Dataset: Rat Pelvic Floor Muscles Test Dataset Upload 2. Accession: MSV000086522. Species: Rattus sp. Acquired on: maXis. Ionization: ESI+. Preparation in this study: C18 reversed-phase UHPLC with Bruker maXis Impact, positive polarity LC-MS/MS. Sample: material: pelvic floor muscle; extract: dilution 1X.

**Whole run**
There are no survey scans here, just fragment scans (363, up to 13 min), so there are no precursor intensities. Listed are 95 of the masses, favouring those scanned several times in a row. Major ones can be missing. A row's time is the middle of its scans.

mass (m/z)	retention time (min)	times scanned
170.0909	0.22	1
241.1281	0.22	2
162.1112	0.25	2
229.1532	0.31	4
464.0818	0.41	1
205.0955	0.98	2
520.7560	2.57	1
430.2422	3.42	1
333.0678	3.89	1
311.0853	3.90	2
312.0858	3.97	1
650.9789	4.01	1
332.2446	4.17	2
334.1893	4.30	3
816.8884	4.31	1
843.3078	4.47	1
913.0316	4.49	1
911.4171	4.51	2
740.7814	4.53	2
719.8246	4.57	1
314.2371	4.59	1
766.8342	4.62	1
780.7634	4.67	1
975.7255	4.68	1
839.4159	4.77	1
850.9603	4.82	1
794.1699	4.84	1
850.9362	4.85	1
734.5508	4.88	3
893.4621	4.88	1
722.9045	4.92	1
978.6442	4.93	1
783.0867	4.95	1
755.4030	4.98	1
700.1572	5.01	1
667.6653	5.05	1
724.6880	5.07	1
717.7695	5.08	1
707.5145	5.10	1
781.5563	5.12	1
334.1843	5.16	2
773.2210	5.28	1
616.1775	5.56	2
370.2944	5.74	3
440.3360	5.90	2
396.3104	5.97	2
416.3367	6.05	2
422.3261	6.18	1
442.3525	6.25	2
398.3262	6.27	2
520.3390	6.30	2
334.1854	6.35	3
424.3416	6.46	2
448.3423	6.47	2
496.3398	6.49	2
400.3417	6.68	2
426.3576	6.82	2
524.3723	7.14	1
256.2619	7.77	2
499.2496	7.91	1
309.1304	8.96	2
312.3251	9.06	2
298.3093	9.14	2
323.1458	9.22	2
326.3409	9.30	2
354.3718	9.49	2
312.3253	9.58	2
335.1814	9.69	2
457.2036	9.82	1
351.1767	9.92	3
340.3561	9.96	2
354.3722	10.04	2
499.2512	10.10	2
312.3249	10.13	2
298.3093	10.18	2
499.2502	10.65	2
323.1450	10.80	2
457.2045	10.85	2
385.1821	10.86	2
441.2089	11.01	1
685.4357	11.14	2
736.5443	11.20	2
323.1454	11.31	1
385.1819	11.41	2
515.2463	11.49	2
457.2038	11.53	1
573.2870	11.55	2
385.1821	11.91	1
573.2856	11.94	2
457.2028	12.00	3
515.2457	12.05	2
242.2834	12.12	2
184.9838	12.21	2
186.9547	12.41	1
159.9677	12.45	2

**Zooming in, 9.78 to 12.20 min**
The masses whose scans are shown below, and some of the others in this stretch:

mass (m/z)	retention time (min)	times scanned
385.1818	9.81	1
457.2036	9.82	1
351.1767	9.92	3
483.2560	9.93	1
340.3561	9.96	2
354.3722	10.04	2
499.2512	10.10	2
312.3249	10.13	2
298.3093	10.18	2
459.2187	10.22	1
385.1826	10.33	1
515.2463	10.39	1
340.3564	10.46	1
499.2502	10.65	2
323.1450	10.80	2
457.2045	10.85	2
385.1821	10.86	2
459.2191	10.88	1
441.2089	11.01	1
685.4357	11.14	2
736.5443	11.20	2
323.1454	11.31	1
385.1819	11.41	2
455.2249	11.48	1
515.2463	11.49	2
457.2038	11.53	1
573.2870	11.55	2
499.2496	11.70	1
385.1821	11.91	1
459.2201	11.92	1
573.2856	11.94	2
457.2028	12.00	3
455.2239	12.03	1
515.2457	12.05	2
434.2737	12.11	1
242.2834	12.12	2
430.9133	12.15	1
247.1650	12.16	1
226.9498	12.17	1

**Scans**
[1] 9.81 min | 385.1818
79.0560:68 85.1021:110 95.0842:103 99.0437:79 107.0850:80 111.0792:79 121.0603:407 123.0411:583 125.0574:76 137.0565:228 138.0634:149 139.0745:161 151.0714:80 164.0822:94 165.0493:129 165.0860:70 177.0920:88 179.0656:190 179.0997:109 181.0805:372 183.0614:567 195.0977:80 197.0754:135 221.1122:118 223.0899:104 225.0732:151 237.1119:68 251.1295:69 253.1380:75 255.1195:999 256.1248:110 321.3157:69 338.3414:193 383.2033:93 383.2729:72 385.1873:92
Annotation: Likely calcium adduct ion: CaC17H33N2O3S+.

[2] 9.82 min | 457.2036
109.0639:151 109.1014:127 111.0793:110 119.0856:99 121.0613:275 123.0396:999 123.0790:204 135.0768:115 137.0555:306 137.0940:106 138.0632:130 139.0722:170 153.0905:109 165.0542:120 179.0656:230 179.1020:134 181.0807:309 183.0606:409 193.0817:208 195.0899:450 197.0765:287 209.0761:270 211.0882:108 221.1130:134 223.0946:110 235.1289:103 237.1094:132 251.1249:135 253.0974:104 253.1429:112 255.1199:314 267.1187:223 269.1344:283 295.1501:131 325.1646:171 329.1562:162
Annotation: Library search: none. Formula: undetermined. Neutral losses: C6H10O5 to 295.1501. By mass alone: 119.0856 C9H11+, 109.1014 C8H13+.

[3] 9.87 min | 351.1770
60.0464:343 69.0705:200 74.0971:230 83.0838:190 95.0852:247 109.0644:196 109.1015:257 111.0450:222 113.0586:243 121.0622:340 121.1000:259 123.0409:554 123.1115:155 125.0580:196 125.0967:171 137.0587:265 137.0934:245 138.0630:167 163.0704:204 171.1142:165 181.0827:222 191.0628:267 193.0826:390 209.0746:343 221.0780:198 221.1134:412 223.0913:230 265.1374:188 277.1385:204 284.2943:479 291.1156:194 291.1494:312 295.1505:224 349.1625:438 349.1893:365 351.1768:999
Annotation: Best ion formula, uncertain: C17H28NaO6+. This scan alone may not settle the call.
Ranked candidates for C17H28O6 [M+Na]+: CCCCCCCCCCC(C(=O)O)C1(C(=O)O)CCC(=O)O1 (0.15); something else (0.85)
Fragment ions: 69.0705: C5H9+; 83.0838: C6H11+; 95.0852: C7H11+; 109.0644: C7H9O+; 109.1015: C8H13+; 113.0586: C6H9O2+; 121.0622: C6H10NaO+; 121.1000: C9H13+; 123.0409: C5H8NaO2+; 125.0580: C7H9O2+; 137.0587: C8H9O2+; 137.0934: C7H14NaO+; 163.0704: C8H12NaO2+; 181.0827: C8H14NaO3+; 193.0826: C9H14NaO3+; 221.0780: C10H14NaO4+; 221.1134: C11H18NaO3+; 223.0913: C10H16NaO4+; 265.1374: C13H22NaO4+ (loss of C4H6O2); 277.1385: C14H22NaO4+ (loss of C3H6O2); 291.1156: C14H20NaO5+ (loss of C3H8O); 351.1768: precursor

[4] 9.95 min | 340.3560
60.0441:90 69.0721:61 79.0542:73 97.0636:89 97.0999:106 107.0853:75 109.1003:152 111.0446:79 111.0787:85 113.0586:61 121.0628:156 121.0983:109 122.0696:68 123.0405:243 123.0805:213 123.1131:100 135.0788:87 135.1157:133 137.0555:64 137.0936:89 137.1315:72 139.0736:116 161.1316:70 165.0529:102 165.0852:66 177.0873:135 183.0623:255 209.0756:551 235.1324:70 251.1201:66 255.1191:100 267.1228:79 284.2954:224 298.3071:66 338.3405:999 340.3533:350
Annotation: Composition C22H46NO+; not identified further. This scan alone may not settle the call.

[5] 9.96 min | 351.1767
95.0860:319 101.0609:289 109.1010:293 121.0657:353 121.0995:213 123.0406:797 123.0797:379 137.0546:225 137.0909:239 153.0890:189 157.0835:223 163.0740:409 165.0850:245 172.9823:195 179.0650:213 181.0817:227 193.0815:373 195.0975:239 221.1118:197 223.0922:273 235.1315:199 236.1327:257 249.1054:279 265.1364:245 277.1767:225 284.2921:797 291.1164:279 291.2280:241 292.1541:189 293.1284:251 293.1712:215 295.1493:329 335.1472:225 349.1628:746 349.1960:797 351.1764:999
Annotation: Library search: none. Formula: undetermined. Neutral losses: C2H2O3 to 277.1767. By mass alone: 109.1010 C8H13+, 95.0860 C7H11+.

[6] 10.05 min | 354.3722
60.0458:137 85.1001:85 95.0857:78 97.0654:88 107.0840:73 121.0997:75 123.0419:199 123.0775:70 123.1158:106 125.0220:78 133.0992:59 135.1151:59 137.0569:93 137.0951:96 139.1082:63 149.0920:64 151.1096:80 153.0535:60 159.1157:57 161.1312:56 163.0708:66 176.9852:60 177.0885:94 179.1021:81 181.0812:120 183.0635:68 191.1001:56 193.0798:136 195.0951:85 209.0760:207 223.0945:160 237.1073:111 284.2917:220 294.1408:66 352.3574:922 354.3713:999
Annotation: Best ion formula, uncertain: C23H48NO+.

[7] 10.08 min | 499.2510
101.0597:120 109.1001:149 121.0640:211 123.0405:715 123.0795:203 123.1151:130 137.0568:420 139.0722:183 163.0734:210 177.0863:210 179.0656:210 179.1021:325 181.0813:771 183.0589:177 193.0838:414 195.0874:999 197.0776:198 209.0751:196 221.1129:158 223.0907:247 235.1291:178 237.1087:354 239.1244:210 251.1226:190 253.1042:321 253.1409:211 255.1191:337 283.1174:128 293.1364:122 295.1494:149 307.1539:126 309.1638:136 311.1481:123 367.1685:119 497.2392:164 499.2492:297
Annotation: Best ion formula, uncertain: C23H40NaO10+.
Fragment ions: 101.0597: C5H9O2+; 109.1001: C8H13+; 121.0640: C8H9O+; 123.0405: C5H8NaO2+; 123.0795: C8H11O+; 123.1151: C9H15+; 137.0568: C6H10NaO2+; 139.0722: C6H12NaO2+; 163.0734: C10H11O2+; 177.0863: C9H14NaO2+; 179.0656: C8H12NaO3+; 179.1021: C9H16NaO2+; 181.0813: C8H14NaO3+; 193.0838: C11H13O3+; 197.0776: C8H14NaO4+; 209.0751: C9H14NaO4+; 221.1129: C11H18NaO3+; 223.0907: C10H16NaO4+; 251.1226: C12H20NaO4+; 283.1174: C14H19O6+; 309.1638: C15H26NaO5+; 311.1481: C16H23O6+; 367.1685: C17H28NaO7+; 499.2492: precursor

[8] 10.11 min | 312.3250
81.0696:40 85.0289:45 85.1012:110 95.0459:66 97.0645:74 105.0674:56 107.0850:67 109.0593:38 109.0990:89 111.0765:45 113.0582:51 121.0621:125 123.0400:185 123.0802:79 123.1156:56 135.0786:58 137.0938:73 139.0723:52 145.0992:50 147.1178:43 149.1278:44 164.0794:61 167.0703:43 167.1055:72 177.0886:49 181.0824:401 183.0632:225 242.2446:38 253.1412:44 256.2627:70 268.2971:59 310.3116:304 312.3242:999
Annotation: Best ion formula, uncertain: C20H42NO+. This scan alone may not settle the call.

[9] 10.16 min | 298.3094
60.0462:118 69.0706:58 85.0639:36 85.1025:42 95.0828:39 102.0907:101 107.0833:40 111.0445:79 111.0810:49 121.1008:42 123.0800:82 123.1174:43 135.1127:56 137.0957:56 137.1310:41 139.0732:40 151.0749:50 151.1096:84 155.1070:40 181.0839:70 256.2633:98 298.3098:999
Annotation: Best ion formula, uncertain: C19H40NO+. This scan alone may not settle the call.

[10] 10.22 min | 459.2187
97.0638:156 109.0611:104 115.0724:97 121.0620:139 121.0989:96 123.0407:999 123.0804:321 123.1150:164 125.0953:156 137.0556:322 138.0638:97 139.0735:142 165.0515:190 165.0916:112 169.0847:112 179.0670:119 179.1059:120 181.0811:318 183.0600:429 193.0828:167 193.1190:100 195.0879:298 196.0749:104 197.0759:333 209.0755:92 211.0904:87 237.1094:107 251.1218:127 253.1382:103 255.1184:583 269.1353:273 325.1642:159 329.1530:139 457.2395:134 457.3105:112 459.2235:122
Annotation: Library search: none. Formula: undetermined. By mass alone: 123.0804 C8H11O+.

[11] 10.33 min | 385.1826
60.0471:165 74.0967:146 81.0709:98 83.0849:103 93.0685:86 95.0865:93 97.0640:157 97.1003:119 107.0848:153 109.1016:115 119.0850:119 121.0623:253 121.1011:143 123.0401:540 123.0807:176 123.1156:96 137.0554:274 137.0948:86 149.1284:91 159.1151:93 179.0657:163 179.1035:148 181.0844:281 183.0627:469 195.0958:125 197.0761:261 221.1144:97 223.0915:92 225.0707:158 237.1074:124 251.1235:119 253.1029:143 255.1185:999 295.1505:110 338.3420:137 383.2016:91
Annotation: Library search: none. Formula: undetermined. By mass alone: 123.1156 C9H15+, 123.0807 C8H11O+, 121.1011 C9H13+, 119.0850 C9H11+, 109.1016 C8H13+, 107.0848 C8H11+, 97.1003 C7H13+, 83.0849 C6H11+, 74.0967 C4H12N+.

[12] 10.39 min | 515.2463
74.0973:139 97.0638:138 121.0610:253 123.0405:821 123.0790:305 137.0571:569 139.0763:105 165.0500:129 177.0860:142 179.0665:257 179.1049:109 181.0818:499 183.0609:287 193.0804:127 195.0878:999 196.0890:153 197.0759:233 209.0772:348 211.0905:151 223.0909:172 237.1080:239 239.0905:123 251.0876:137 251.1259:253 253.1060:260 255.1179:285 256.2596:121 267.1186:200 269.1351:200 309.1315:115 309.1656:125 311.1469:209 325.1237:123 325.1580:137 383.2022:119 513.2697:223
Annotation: Best ion formula, uncertain: C21H35N6O9+. The call may need more than this one scan.
Fragment ions: 97.0638: C6H9O+; 121.0610: C3H9N2O3+; 123.0790: C8H11O+; 179.0665: C6H7N6O+; 179.1049: C11H15O2+; 209.0772: C7H9N6O2+; 309.1315: C16H21O6+; 311.1469: C16H23O6+

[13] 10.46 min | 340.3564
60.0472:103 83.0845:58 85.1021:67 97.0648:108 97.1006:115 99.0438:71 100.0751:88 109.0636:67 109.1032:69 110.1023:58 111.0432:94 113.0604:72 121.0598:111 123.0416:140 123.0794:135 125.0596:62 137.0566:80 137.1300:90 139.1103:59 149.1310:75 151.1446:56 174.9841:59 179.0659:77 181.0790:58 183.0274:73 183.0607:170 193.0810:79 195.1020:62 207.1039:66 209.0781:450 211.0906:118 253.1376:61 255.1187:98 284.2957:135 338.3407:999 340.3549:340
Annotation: Best ion formula, uncertain: C22H46NO+. The call may need more than this one scan.

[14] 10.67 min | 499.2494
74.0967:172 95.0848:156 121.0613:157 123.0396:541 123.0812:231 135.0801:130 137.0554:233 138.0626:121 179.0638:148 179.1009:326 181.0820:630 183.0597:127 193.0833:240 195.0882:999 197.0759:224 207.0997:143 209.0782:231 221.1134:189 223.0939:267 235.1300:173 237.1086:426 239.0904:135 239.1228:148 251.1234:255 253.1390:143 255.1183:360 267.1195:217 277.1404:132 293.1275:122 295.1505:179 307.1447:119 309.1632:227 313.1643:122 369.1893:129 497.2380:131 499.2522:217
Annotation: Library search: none. Formula: undetermined. By mass alone: 95.0848 C7H11+, 74.0967 C4H12N+.

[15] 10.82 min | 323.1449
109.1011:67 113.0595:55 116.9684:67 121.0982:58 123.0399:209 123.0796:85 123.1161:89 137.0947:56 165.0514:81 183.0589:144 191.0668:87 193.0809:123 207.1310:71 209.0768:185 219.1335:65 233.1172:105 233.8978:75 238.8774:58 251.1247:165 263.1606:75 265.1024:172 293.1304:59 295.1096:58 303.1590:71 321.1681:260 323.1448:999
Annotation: Best ion formula, uncertain: C15H24NaO6+. The call may need more than this one scan.
Fragment ions: 109.1011: C8H13+; 113.0595: C6H9O2+; 123.0399: C5H8NaO2+; 123.0796: C8H11O+; 123.1161: C9H15+; 137.0947: C9H13O+; 165.0514: C7H10NaO3+; 191.0668: C9H12NaO3+; 193.0809: C9H14NaO3+; 209.0768: C9H14NaO4+; 219.1335: C12H20NaO2+; 233.1172: C14H17O3+; 265.1024: C12H18NaO5+ (loss of C3H6O); 323.1448: precursor

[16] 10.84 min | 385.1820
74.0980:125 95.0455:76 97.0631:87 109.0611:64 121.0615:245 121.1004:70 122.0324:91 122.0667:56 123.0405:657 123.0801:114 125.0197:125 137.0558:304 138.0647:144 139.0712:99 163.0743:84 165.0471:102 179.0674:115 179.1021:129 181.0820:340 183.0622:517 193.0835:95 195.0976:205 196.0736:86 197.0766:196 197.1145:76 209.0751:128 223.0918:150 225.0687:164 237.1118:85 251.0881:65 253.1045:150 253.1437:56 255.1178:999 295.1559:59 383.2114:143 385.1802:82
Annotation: Best ion formula, uncertain: C17H30NaO8+.
Fragment ions: 95.0455: C4H8NaO+; 97.0631: C6H9O+; 109.0611: C5H10NaO+; 121.0615: C6H10NaO+; 121.1004: C9H13+; 123.0405: C5H8NaO2+; 123.0801: C8H11O+; 125.0197: C4H6NaO3+; 137.0558: C6H10NaO2+; 139.0712: C6H12NaO2+; 163.0743: C10H11O2+; 179.1021: C9H16NaO2+; 181.0820: C8H14NaO3+; 183.0622: C7H12NaO4+; 195.0976: C9H16NaO3+; 197.0766: C8H14NaO4+; 209.0751: C9H14NaO4+; 223.0918: C10H16NaO4+; 251.0881: C11H16NaO5+; 253.1045: C11H18NaO5+; 255.1178: C11H20NaO5+; 385.1802: precursor

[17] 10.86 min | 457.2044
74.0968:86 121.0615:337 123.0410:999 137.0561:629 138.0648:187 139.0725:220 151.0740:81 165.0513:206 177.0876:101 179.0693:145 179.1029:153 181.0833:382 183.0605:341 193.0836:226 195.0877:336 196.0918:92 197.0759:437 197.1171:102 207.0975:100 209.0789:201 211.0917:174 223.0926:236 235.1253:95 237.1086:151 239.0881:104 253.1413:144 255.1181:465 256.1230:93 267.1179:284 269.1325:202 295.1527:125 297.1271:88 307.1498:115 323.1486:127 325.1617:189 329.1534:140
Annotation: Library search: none. Candidate ion formulas, none certain: C23H29N4O6+, score 0.10. Neutral losses: C5H8O4 to 325.1617, C6H10O5 to 295.1527. By mass alone: 74.0968 C4H12N+.

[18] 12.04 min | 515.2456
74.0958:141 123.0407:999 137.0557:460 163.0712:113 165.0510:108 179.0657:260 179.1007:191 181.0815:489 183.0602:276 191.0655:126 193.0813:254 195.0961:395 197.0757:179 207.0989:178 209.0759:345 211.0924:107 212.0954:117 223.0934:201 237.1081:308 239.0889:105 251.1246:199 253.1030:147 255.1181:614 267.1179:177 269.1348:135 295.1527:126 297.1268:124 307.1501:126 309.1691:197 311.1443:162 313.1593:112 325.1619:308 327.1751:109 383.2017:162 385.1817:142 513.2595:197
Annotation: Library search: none. Formula: undetermined. Neutral losses: C5H8O4 to 383.2017. By mass alone: 74.0958 C4H12N+.

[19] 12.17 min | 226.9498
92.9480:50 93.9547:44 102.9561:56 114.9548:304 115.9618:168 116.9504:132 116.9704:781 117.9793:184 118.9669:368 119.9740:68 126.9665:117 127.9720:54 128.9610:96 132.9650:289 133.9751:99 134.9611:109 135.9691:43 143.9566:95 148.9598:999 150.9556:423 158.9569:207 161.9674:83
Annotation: Likely salt cluster ion.

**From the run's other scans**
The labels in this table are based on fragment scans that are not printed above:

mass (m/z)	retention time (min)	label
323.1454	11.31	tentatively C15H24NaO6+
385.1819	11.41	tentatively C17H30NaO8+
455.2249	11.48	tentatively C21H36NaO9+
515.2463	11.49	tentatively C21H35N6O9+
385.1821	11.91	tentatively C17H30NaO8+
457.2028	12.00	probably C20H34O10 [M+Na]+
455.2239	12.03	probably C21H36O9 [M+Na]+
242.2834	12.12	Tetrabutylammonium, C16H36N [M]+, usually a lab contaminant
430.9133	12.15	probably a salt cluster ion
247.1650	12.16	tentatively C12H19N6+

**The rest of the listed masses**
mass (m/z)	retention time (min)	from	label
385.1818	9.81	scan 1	probably a calcium adduct ion
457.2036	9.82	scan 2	unknown
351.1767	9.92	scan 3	tentatively C17H28NaO6+
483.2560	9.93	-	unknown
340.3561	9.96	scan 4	probably C22H46NO+
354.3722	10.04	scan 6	tentatively C23H48NO+
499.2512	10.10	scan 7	tentatively C23H40NaO10+
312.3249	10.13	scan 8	tentatively C20H42NO+
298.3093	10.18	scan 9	tentatively C19H40NO+
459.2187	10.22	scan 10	unknown
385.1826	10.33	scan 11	unknown
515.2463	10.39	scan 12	tentatively C21H35N6O9+
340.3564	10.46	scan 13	tentatively C22H46NO+
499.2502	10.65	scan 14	unknown
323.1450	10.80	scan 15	tentatively C15H24NaO6+
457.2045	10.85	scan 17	unknown
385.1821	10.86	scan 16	tentatively C17H30NaO8+
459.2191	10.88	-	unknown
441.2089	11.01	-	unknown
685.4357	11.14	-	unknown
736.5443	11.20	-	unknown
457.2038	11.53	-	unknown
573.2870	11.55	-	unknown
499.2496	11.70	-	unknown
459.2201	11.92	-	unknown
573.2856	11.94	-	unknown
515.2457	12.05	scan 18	unknown
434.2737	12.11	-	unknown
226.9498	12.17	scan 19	probably a salt cluster ion